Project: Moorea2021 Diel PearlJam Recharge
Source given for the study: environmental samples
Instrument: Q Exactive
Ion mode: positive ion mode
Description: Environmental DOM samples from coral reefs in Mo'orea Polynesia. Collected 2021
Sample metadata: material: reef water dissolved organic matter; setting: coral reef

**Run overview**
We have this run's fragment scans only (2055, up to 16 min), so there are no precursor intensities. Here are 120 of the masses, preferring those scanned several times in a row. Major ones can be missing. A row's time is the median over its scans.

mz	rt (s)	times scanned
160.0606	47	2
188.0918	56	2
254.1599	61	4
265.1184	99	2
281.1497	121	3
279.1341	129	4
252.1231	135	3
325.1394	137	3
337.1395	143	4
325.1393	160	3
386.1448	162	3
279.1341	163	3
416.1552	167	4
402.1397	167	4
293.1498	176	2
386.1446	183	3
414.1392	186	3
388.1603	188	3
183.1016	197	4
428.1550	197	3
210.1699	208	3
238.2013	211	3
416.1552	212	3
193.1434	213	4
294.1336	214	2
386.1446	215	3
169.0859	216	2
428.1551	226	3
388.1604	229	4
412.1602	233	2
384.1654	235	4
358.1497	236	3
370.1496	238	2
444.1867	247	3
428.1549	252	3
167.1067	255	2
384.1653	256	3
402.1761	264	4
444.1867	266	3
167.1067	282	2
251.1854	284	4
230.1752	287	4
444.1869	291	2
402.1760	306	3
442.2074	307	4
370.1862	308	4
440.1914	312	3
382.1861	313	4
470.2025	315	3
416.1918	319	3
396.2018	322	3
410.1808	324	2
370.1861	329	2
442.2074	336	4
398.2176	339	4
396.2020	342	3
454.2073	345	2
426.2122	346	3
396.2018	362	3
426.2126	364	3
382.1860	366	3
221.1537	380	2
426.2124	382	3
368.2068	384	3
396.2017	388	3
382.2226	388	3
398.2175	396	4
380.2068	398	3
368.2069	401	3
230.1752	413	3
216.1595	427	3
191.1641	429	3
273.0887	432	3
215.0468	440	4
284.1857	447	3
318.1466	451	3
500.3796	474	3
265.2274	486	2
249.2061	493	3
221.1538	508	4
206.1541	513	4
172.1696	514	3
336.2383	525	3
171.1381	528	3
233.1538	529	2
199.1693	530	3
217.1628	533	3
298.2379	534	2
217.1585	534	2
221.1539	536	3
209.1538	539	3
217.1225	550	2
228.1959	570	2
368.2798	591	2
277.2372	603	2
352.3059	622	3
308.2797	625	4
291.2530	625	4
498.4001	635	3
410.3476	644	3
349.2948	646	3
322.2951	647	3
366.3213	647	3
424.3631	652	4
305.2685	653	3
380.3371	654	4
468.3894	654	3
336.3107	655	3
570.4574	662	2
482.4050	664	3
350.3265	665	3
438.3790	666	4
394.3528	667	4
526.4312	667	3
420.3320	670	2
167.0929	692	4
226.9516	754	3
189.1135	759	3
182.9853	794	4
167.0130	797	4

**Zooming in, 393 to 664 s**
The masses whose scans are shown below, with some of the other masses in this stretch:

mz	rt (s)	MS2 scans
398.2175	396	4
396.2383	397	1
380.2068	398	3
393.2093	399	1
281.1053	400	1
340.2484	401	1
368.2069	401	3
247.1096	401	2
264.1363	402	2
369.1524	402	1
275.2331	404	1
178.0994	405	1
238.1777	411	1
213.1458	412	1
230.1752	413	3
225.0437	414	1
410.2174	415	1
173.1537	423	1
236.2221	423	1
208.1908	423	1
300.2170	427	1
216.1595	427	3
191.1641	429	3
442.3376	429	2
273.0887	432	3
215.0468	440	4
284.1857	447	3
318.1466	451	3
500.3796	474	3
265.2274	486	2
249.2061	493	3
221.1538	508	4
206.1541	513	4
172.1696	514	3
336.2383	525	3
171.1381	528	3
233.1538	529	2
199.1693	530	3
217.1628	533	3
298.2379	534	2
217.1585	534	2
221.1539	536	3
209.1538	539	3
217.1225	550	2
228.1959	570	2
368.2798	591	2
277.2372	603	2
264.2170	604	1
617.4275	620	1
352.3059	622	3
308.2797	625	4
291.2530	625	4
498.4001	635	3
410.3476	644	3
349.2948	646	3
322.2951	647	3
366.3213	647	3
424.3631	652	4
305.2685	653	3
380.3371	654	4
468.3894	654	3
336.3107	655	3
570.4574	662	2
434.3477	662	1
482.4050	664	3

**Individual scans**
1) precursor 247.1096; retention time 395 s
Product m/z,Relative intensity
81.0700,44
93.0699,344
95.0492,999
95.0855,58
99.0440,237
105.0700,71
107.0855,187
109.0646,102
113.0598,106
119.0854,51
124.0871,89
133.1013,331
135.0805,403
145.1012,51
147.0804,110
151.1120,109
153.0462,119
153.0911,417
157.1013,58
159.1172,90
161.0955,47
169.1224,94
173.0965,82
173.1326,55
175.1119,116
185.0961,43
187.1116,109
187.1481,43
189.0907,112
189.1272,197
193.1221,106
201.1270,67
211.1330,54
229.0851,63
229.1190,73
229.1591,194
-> Fragments with one fitting formula: 169.1224 C10H17O2+, 159.1172 C12H15+, 157.1013 C12H13+, 151.1120 C10H15O+, 145.1012 C11H13+, 135.0805 C9H11O+, 133.1013 C10H13+, 119.0854 C9H11+, 113.0598 C6H9O2+, 109.0646 C7H9O+, 107.0855 C8H11+, 105.0700 C8H9+, 99.0440 C5H7O2+, 95.0855 C7H11+, 95.0492 C6H7O+, 93.0699 C7H9+. Tentative formulas, best first: C11H20O4P+, score 0.23; C13H20KO2+, score 0.11. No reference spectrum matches.

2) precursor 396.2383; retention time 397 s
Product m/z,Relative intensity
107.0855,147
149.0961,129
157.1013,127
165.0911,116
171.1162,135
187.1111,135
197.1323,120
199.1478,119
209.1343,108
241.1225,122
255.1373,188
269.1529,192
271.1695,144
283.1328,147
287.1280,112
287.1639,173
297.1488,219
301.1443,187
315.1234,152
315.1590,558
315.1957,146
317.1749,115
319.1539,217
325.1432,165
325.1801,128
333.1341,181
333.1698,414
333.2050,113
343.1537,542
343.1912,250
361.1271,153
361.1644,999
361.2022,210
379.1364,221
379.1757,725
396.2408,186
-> Tentative composition C21H34NO6+. Estimated probability 0.52.
Peak assignments: 396.2408: C21H34NO6+ (precursor) | 361.2022: C21H29O5+ (H2O + NH3 lost) | 343.1912: C21H27O4+ (2 H2O + NH3 lost) | 333.1698: C19H25O5+ | 325.1801: C21H25O3+ | 319.1539: C18H23O5+ | 317.1749: C19H25O4+ | 315.1957: C20H27O3+ | 315.1590: C19H23O4+ | 301.1443: C18H21O4+ | 297.1488: C19H21O3+ | 287.1639: C18H23O3+ | 283.1328: C18H19O3+ | 271.1695: C18H23O2+ | 269.1529: C18H21O2+ | 199.1478: C15H19+ | 197.1323: C15H17+ | 187.1111: C13H15O+ | 171.1162: C13H15+ | 165.0911: C10H13O2+ | 157.1013: C12H13+ | 149.0961: C10H13O+ | 107.0855: C8H11+

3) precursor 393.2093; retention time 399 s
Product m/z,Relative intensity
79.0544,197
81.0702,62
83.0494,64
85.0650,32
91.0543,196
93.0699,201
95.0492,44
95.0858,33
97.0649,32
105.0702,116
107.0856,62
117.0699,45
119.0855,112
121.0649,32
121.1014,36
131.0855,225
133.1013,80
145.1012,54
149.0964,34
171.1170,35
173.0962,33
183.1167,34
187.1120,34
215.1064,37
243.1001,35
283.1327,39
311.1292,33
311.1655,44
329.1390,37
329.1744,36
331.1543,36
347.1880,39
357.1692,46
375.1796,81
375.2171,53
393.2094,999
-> Fragments with one fitting formula: 171.1170 C13H15+, 149.0964 C10H13O+, 145.1012 C11H13+, 133.1013 C10H13+, 131.0855 C10H11+, 121.1014 C9H13+, 121.0649 C8H9O+, 119.0855 C9H11+, 117.0699 C9H9+, 107.0856 C8H11+, 105.0702 C8H9+, 97.0649 C6H9O+, 95.0858 C7H11+, 95.0492 C6H7O+, 93.0699 C7H9+, 91.0543 C7H7+, 85.0650 C5H9O+, 83.0494 C5H7O+, 81.0702 C6H9+, 79.0544 C6H7+. Tentative formulas, best first: C22H33O4S+, score 0.23; C16H34NaO9+, score 0.12. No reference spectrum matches.

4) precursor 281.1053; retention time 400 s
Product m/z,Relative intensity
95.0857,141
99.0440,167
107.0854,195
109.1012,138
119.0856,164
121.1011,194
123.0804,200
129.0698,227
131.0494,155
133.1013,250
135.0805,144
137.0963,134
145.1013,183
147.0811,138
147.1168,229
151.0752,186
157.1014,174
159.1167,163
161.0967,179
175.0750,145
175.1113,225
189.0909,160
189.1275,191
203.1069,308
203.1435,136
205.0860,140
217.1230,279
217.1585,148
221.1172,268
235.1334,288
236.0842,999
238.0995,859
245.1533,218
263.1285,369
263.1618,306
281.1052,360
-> Tentative composition C14H18ClN2O2+. Estimated probability 0.78.
Peak assignments: 281.1052: C14H18ClN2O2+ (precursor) | 238.0995: C13H17ClNO+ (HNCO lost) | 236.0842: C13H15ClNO+ (CH3NO lost) | 217.1230: C14H17O2+ (HClN2 lost) | 203.1069: C13H15O2+ (CH3ClN2 lost) | 189.1275: C13H17O+ (CHClN2O lost) | 189.0909: C12H13O2+ (C2H5ClN2 lost) | 175.1113: C12H15O+ | 175.0750: C11H11O2+ | 161.0967: C11H13O+ | 159.1167: C12H15+ | 157.1014: C12H13+ | 151.0752: C9H11O2+ | 147.1168: C11H15+ | 147.0811: C10H11O+ | 145.1013: C11H13+ | 137.0963: C9H13O+ | 135.0805: C9H11O+ | 133.1013: C10H13+ | 131.0494: C9H7O+ | 129.0698: C10H9+ | 123.0804: C8H11O+ | 121.1011: C9H13+ | 119.0856: C9H11+ | 109.1012: C8H13+ | 107.0854: C8H11+ | 99.0440: C5H7O2+ | 95.0857: C7H11+

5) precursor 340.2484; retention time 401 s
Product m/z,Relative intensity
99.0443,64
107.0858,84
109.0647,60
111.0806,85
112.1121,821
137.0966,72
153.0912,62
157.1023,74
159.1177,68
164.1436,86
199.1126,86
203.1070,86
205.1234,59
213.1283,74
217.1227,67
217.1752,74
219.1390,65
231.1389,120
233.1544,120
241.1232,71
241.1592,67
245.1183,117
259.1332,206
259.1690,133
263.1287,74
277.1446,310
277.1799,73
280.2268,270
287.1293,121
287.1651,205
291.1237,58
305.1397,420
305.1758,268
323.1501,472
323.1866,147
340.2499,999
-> Tentative composition C19H34NO4+. Much of the strong signal is not assigned to this ion.

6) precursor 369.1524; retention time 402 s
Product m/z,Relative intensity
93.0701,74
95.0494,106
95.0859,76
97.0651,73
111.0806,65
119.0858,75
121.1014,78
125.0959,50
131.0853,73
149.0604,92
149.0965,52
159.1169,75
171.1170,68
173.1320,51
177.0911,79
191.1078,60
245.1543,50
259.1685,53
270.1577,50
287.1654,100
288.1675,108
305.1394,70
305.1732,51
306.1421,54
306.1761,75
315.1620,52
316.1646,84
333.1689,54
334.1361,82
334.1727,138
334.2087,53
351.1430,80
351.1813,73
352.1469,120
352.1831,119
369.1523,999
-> Ion formula C16H26NaO8+; adduct and structure open. Another ion of the same compound would help confirm this.

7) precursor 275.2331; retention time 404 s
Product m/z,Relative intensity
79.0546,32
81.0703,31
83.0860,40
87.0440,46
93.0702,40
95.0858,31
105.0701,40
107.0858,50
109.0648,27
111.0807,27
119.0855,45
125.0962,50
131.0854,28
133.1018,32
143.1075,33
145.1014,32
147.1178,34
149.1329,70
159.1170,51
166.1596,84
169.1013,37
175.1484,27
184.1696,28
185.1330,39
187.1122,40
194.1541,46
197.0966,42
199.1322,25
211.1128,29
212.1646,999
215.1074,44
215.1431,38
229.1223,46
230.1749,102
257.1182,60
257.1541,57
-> Neutral losses: C2H7N to 230.1749. Tentative formulas, best first: C14H31N2O3+, score 0.39. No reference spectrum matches.

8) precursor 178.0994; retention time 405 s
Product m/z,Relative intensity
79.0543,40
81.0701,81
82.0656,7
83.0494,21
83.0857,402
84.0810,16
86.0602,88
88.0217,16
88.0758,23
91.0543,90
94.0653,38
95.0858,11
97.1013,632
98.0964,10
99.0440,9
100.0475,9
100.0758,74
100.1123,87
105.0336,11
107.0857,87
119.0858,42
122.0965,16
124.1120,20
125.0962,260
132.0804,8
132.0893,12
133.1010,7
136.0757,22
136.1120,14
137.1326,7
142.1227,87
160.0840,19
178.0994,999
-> [M+H]+ of C8H16ClNO; best candidate, uncertain: 8-chlorooctanamide, NC(=O)CCCCCCCCl. Estimated probability 0.64.
Peak assignments: 178.0994: C8H17ClNO+ (precursor) | 142.1227: C8H16NO+ (HCl lost) | 100.1123: C6H14N+ (C2H3ClO lost) | 100.0758: C5H10NO+ (C3H7Cl lost) | 97.1013: C7H13+ (CH4ClNO lost) | 86.0602: C4H8NO+ (C4H9Cl lost) | 83.0857: C6H11+ (C2H6ClNO lost) | 81.0701: C6H9+ | 79.0543: C6H7+
Possible structures for C8H16ClNO [M+H]+ (probability): 8-chlorooctanamide, NC(=O)CCCCCCCCl: 0.64 | something else: 0.36

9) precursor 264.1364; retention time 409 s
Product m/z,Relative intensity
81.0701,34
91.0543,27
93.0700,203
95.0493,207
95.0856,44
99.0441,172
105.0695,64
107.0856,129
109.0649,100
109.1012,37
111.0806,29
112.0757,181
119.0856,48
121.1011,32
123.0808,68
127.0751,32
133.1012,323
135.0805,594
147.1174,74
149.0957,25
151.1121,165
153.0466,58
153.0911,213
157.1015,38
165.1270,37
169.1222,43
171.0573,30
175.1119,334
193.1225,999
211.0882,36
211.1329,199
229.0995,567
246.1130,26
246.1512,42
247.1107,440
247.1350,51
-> Tentative composition C12H23ClNO3+. Estimated probability 0.72.
Peak assignments: 247.1107: C12H20ClO3+ (NH3 lost) | 229.0995: C12H18ClO2+ (H2O + NH3 lost) | 169.1222: C10H17O2+ (C2H6ClNO lost) | 153.0911: C9H13O2+ | 153.0466: C9H10Cl+ | 151.1121: C10H15O+ | 147.1174: C11H15+ | 135.0805: C9H11O+ | 133.1012: C10H13+ | 123.0808: C8H11O+ | 119.0856: C9H11+ | 109.0649: C7H9O+ | 107.0856: C8H11+ | 105.0695: C8H9+ | 99.0441: C5H7O2+ | 95.0856: C7H11+ | 95.0493: C6H7O+ | 93.0700: C7H9+

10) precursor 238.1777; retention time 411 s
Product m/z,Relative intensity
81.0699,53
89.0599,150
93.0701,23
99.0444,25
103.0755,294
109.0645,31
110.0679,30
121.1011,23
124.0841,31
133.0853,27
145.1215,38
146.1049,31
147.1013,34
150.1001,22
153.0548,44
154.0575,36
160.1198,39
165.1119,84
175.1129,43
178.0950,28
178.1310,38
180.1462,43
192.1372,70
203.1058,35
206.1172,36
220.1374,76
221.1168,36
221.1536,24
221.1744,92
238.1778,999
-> Ion C12H25NNaO2+, likely [M+Na]+ of C12H25NO2; structure open. Another ion of the same compound would help confirm this. Estimated probability 0.83.
Peak assignments: 238.1778: C12H25NNaO2+ (precursor) | 145.1215: C8H17O2+ (C4H8NNa lost) | 121.1011: C9H13+ | 109.0645: C7H9O+ | 103.0755: C5H11O2+ | 99.0444: C5H7O2+ | 93.0701: C7H9+ | 81.0699: C6H9+

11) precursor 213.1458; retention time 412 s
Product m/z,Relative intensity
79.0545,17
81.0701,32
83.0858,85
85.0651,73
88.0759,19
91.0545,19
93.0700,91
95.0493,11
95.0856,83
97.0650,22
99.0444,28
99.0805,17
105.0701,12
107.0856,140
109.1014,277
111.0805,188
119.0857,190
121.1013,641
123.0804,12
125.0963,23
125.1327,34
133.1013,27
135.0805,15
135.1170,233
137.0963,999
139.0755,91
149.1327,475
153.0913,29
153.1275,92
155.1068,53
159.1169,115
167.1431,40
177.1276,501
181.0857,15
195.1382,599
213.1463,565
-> Tentative composition C10H22NaO3+. Another ion of the same compound would help confirm this.

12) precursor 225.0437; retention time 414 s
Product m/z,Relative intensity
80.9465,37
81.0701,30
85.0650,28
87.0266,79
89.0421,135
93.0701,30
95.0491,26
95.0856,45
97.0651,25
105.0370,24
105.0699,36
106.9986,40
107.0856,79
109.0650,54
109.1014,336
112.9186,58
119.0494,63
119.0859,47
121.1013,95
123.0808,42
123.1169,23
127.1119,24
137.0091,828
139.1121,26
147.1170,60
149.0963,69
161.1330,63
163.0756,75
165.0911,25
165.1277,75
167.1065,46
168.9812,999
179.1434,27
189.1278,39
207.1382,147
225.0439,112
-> Neutral losses: C4H8 to 168.9812. Fragments with one fitting formula: 109.0650 C7H9O+. No confident formula. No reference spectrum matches.

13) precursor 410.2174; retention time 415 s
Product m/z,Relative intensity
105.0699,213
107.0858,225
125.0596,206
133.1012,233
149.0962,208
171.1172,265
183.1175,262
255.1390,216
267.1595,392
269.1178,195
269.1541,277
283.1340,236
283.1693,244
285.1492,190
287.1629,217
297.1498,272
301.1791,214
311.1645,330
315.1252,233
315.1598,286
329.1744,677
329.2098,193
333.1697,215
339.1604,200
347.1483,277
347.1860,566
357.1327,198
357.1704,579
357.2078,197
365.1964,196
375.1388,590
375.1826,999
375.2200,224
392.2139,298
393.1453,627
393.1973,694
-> Neutral losses: CH3NO to 365.1964. Fragments with one fitting formula: 171.1172 C13H15+, 149.0962 C10H13O+, 133.1012 C10H13+, 125.0596 C7H9O2+, 107.0858 C8H11+, 105.0699 C8H9+. No confident formula. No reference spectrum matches.

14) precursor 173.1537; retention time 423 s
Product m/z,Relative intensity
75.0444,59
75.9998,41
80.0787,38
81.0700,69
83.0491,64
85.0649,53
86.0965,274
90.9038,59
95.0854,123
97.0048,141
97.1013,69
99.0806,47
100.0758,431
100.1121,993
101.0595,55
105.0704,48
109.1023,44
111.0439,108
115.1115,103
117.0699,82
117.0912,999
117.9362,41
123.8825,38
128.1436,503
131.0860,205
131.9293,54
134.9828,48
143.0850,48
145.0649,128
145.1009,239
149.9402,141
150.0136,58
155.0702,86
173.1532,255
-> Neutral losses: C4H8 to 117.0912. Fragments with one fitting formula: 128.1436 C8H18N+, 117.0912 C6H13O2+, 115.1115 C7H15O+, 101.0595 C5H9O2+, 100.1121 C6H14N+, 100.0758 C5H10NO+, 97.1013 C7H13+, 85.0649 C5H9O+, 75.0444 C3H7O2+. No confident formula. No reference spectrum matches.

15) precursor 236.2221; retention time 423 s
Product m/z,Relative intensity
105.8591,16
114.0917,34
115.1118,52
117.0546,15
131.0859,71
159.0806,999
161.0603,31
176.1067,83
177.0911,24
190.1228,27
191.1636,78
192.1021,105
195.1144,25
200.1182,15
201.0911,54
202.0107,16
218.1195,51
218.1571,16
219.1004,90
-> No confident formula. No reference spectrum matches.

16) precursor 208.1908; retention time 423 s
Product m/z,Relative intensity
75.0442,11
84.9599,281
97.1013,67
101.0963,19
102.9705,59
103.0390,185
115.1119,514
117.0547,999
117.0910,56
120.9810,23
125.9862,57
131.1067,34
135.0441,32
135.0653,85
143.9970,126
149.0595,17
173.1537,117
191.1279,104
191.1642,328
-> Ion C10H26NO3+, likely [M+NH4]+ of C10H22O3; structure open. Much of the strong signal is not assigned to this ion.

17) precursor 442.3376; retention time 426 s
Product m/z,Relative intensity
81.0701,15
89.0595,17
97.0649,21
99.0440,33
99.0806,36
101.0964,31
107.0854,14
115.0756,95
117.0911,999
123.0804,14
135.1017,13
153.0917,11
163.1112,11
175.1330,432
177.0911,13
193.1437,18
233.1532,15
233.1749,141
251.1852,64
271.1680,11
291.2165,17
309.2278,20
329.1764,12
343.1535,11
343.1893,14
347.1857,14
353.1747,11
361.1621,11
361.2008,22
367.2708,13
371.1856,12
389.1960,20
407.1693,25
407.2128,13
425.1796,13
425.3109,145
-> [M+NH4]+ of C21H44O8, probably PPG (7), CC(O)COC(C)COC(C)COC(C)COC(C)COC(C)COC(C)CO. Estimated probability 0.75.
Peak assignments: 425.3109: C21H45O8+ (NH3 lost) | 251.1852: C12H27O5+ | 233.1749: C12H25O4+ | 175.1330: C9H19O3+ | 117.0911: C6H13O2+ | 115.0756: C6H11O2+
Possible structures for C21H44O8 [M+NH4]+ (probability): PPG (7), CC(O)COC(C)COC(C)COC(C)COC(C)COC(C)COC(C)CO: 0.75 | CC(O)COCC(C)OCC(C)OCC(C)OCC(C)OCC(C)OCC(C)O: 0.04 | something else: 0.21

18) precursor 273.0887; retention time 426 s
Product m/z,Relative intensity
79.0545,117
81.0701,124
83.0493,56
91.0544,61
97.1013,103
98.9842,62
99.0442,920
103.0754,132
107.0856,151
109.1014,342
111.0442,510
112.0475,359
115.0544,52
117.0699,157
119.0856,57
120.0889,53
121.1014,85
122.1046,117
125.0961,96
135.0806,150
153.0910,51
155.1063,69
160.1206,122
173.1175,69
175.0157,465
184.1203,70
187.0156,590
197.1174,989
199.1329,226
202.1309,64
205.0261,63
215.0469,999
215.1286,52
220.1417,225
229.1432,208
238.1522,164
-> Tentative composition C12H18O5P+. This scan alone may not settle the call. Estimated probability 0.76.
Peak assignments: 215.0469: C9H12O4P+ (C3H6O lost) | 205.0261: C7H10O5P+ (C5H8 lost) | 187.0156: C7H8O4P+ (C5H10O lost) | 175.0157: C6H8O4P+ (C6H10O lost) | 155.1063: C9H15O2+ | 153.0910: C9H13O2+ | 135.0806: C9H11O+ | 125.0961: C8H13O+ | 121.1014: C9H13+ | 119.0856: C9H11+ | 117.0699: C9H9+ | 115.0544: C9H7+ | 111.0442: C6H7O2+ | 109.1014: C8H13+ | 107.0856: C8H11+ | 103.0754: C5H11O2+ | 99.0442: C5H7O2+ | 98.9842: H4O4P+ | 97.1013: C7H13+ | 91.0544: C7H7+ | 83.0493: C5H7O+ | 81.0701: C6H9+ | 79.0545: C6H7+

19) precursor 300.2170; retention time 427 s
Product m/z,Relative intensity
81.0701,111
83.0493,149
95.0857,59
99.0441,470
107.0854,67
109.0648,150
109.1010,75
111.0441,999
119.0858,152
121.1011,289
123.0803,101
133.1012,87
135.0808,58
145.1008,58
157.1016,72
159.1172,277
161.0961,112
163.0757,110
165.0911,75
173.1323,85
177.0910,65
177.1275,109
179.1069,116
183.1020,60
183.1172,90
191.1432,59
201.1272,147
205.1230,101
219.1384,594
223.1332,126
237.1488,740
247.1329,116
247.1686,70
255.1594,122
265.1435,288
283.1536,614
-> Ion C16H30NO4+, likely [M+NH4]+ of C16H26O4; structure open. Estimated probability 0.86.
Peak assignments: 255.1594: C14H23O4+ (C2H7N lost) | 247.1686: C16H23O2+ (2 H2O + NH3 lost) | 237.1488: C14H21O3+ | 223.1332: C13H19O3+ | 219.1384: C14H19O2+ | 205.1230: C13H17O2+ | 201.1272: C14H17O+ | 191.1432: C13H19O+ | 183.1172: C14H15+ | 183.1020: C10H15O3+ | 173.1323: C13H17+ | 165.0911: C10H13O2+ | 163.0757: C10H11O2+ | 161.0961: C11H13O+ | 159.1172: C12H15+ | 157.1016: C12H13+ | 145.1008: C11H13+ | 135.0808: C9H11O+ | 133.1012: C10H13+ | 123.0803: C8H11O+ | 121.1011: C9H13+ | 119.0858: C9H11+ | 111.0441: C6H7O2+ | 109.1010: C8H13+ | 109.0648: C7H9O+ | 107.0854: C8H11+ | 99.0441: C5H7O2+ | 95.0857: C7H11+ | 83.0493: C5H7O+ | 81.0701: C6H9+

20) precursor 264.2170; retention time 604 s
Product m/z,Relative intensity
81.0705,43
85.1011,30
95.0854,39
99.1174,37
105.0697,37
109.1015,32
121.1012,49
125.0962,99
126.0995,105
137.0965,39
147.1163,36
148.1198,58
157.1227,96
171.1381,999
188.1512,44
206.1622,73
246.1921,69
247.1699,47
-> Tentative composition C13H30NO4+. Estimated probability 0.55.
Peak assignments: 171.1381: C10H19O2+ | 125.0962: C8H13O+ | 121.1012: C9H13+ | 81.0705: C6H9+
Possible structures for C13H26O4 [M+NH4]+ (probability): 2-(2-methoxyethoxy)ethyl octanoate, CCCCCCCC(=O)OCCOCCOC: 0.14 | something else: 0.86

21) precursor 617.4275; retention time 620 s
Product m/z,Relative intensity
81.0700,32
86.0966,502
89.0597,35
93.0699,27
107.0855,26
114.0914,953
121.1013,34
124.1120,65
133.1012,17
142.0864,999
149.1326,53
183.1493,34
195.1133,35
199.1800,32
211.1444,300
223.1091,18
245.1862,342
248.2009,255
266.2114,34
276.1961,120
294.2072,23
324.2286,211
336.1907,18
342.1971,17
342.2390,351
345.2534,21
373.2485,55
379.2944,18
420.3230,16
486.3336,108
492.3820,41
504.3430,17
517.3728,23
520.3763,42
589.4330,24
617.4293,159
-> Ion C34H57N4O6+, likely [M+H]+ of C34H56N4O6; structure open. Estimated probability 0.80.
Peak assignments: 617.4293: C34H57N4O6+ (precursor) | 486.3336: C28H44N3O4+ | 373.2485: C22H33N2O3+ | 342.2390: C17H32N3O4+ | 324.2286: C17H30N3O3+ | 276.1961: C17H26NO2+ | 248.2009: C16H26NO+ | 245.1862: C12H25N2O3+ | 211.1444: C11H19N2O2+ | 149.1326: C11H17+ | 142.0864: C7H12NO2+ | 124.1120: C8H14N+ | 114.0914: C6H12NO+ | 86.0966: C5H12N+

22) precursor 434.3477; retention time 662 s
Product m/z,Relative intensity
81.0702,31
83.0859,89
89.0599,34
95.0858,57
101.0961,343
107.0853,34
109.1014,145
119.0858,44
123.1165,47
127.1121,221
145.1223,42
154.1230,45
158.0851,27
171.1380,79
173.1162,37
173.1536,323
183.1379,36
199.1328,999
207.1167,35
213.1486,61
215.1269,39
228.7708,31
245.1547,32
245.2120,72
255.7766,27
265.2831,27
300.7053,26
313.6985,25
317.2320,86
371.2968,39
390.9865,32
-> Ion C23H48NO6+, likely [M+NH4]+ of C23H44O6; structure open. Estimated probability 0.86. Class: Fatty Acyls.
Peak assignments: 317.2320: C17H33O5+ | 245.2120: C14H29O3+ | 213.1486: C12H21O3+ | 199.1328: C11H19O3+ | 173.1536: C10H21O2+ | 171.1380: C10H19O2+ | 154.1230: C9H16NO+ | 145.1223: C8H17O2+ | 127.1121: C8H15O+ | 123.1165: C9H15+ | 119.0858: C9H11+ | 109.1014: C8H13+ | 101.0961: C6H13O+ | 95.0858: C7H11+ | 83.0859: C6H11+

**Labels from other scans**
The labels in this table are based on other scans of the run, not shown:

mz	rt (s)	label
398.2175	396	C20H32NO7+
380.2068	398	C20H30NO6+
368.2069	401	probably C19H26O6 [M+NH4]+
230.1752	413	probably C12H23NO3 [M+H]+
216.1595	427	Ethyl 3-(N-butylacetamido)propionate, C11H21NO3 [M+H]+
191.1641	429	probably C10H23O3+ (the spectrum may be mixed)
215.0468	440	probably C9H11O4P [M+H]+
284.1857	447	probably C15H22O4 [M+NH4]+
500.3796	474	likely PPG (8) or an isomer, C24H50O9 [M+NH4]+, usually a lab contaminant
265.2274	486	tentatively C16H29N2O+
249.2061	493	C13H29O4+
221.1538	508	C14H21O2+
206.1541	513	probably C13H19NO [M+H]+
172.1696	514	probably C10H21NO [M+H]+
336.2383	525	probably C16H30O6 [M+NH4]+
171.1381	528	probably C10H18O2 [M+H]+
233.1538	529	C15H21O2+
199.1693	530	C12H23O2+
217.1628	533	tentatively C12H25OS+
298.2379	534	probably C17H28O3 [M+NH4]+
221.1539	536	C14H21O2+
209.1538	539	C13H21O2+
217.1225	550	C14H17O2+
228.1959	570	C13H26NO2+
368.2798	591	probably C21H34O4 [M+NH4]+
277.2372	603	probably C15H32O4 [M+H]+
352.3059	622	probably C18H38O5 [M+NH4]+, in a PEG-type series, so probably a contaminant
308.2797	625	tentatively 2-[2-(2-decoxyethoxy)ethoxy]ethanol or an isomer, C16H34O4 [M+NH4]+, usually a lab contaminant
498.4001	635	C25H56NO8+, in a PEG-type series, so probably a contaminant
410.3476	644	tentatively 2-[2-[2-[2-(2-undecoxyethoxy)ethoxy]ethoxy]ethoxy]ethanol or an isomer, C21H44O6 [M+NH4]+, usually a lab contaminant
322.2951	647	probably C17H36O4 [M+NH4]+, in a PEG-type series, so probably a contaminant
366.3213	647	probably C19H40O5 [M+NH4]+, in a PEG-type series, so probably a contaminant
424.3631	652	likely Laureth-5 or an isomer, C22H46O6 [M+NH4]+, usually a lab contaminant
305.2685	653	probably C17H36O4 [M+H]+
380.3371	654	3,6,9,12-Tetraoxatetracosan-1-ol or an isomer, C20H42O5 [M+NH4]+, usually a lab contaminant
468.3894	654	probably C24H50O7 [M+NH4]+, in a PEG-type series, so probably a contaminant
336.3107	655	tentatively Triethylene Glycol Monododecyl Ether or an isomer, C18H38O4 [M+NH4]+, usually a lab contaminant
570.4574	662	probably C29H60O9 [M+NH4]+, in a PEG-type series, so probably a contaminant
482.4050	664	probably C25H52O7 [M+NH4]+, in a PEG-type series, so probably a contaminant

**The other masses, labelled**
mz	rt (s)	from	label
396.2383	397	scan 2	tentatively C21H34NO6+
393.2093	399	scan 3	unassigned
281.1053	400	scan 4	tentatively C14H18ClN2O2+
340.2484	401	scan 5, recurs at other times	tentatively C19H34NO4+ (the spectrum may be mixed) (perhaps background, or a peak's tail)
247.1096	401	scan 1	unassigned
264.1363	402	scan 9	tentatively C12H23ClNO3+
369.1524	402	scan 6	probably C16H26NaO8+
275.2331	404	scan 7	unassigned
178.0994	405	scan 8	tentatively 8-chlorooctanamide, C8H16ClNO [M+H]+
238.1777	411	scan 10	probably C12H25NO2 [M+Na]+
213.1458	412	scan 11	tentatively C10H22NaO3+
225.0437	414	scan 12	unassigned
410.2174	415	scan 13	unassigned
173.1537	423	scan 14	unassigned
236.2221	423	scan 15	unassigned
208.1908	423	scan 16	probably C10H22O3 [M+NH4]+ (the spectrum may be mixed)
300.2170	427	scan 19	probably C16H26O4 [M+NH4]+
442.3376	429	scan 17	likely PPG (7), C21H44O8 [M+NH4]+, usually a lab contaminant
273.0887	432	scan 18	tentatively C12H18O5P+
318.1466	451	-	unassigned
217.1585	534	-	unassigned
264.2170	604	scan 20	tentatively C13H30NO4+
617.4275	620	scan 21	probably C34H56N4O6 [M+H]+
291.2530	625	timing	probably [M+H]+ of the molecule that gives 308.2797 (tentatively 2-[2-(2-decoxyethoxy)ethoxy]ethanol or an isomer), usually a lab contaminant
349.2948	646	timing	probably [M+H]+ of the molecule that gives 366.3213 (C19H40O5), in a PEG-type series, so probably a contaminant
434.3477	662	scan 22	probably C23H44O6 [M+NH4]+

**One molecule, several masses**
- At 625 s, 2 masses probably come from one molecule, tentatively 2-[2-(2-decoxyethoxy)ethoxy]ethanol or an isomer (C16H34O4), usually a lab contaminant: 308.2797 [M+NH4]+ and 291.2530 [M+H]+.
- At 647 s, 2 masses probably come from one molecule, C19H40O5, in a PEG-type series, so probably a contaminant: 366.3213 [M+NH4]+ and 349.2948 [M+H]+.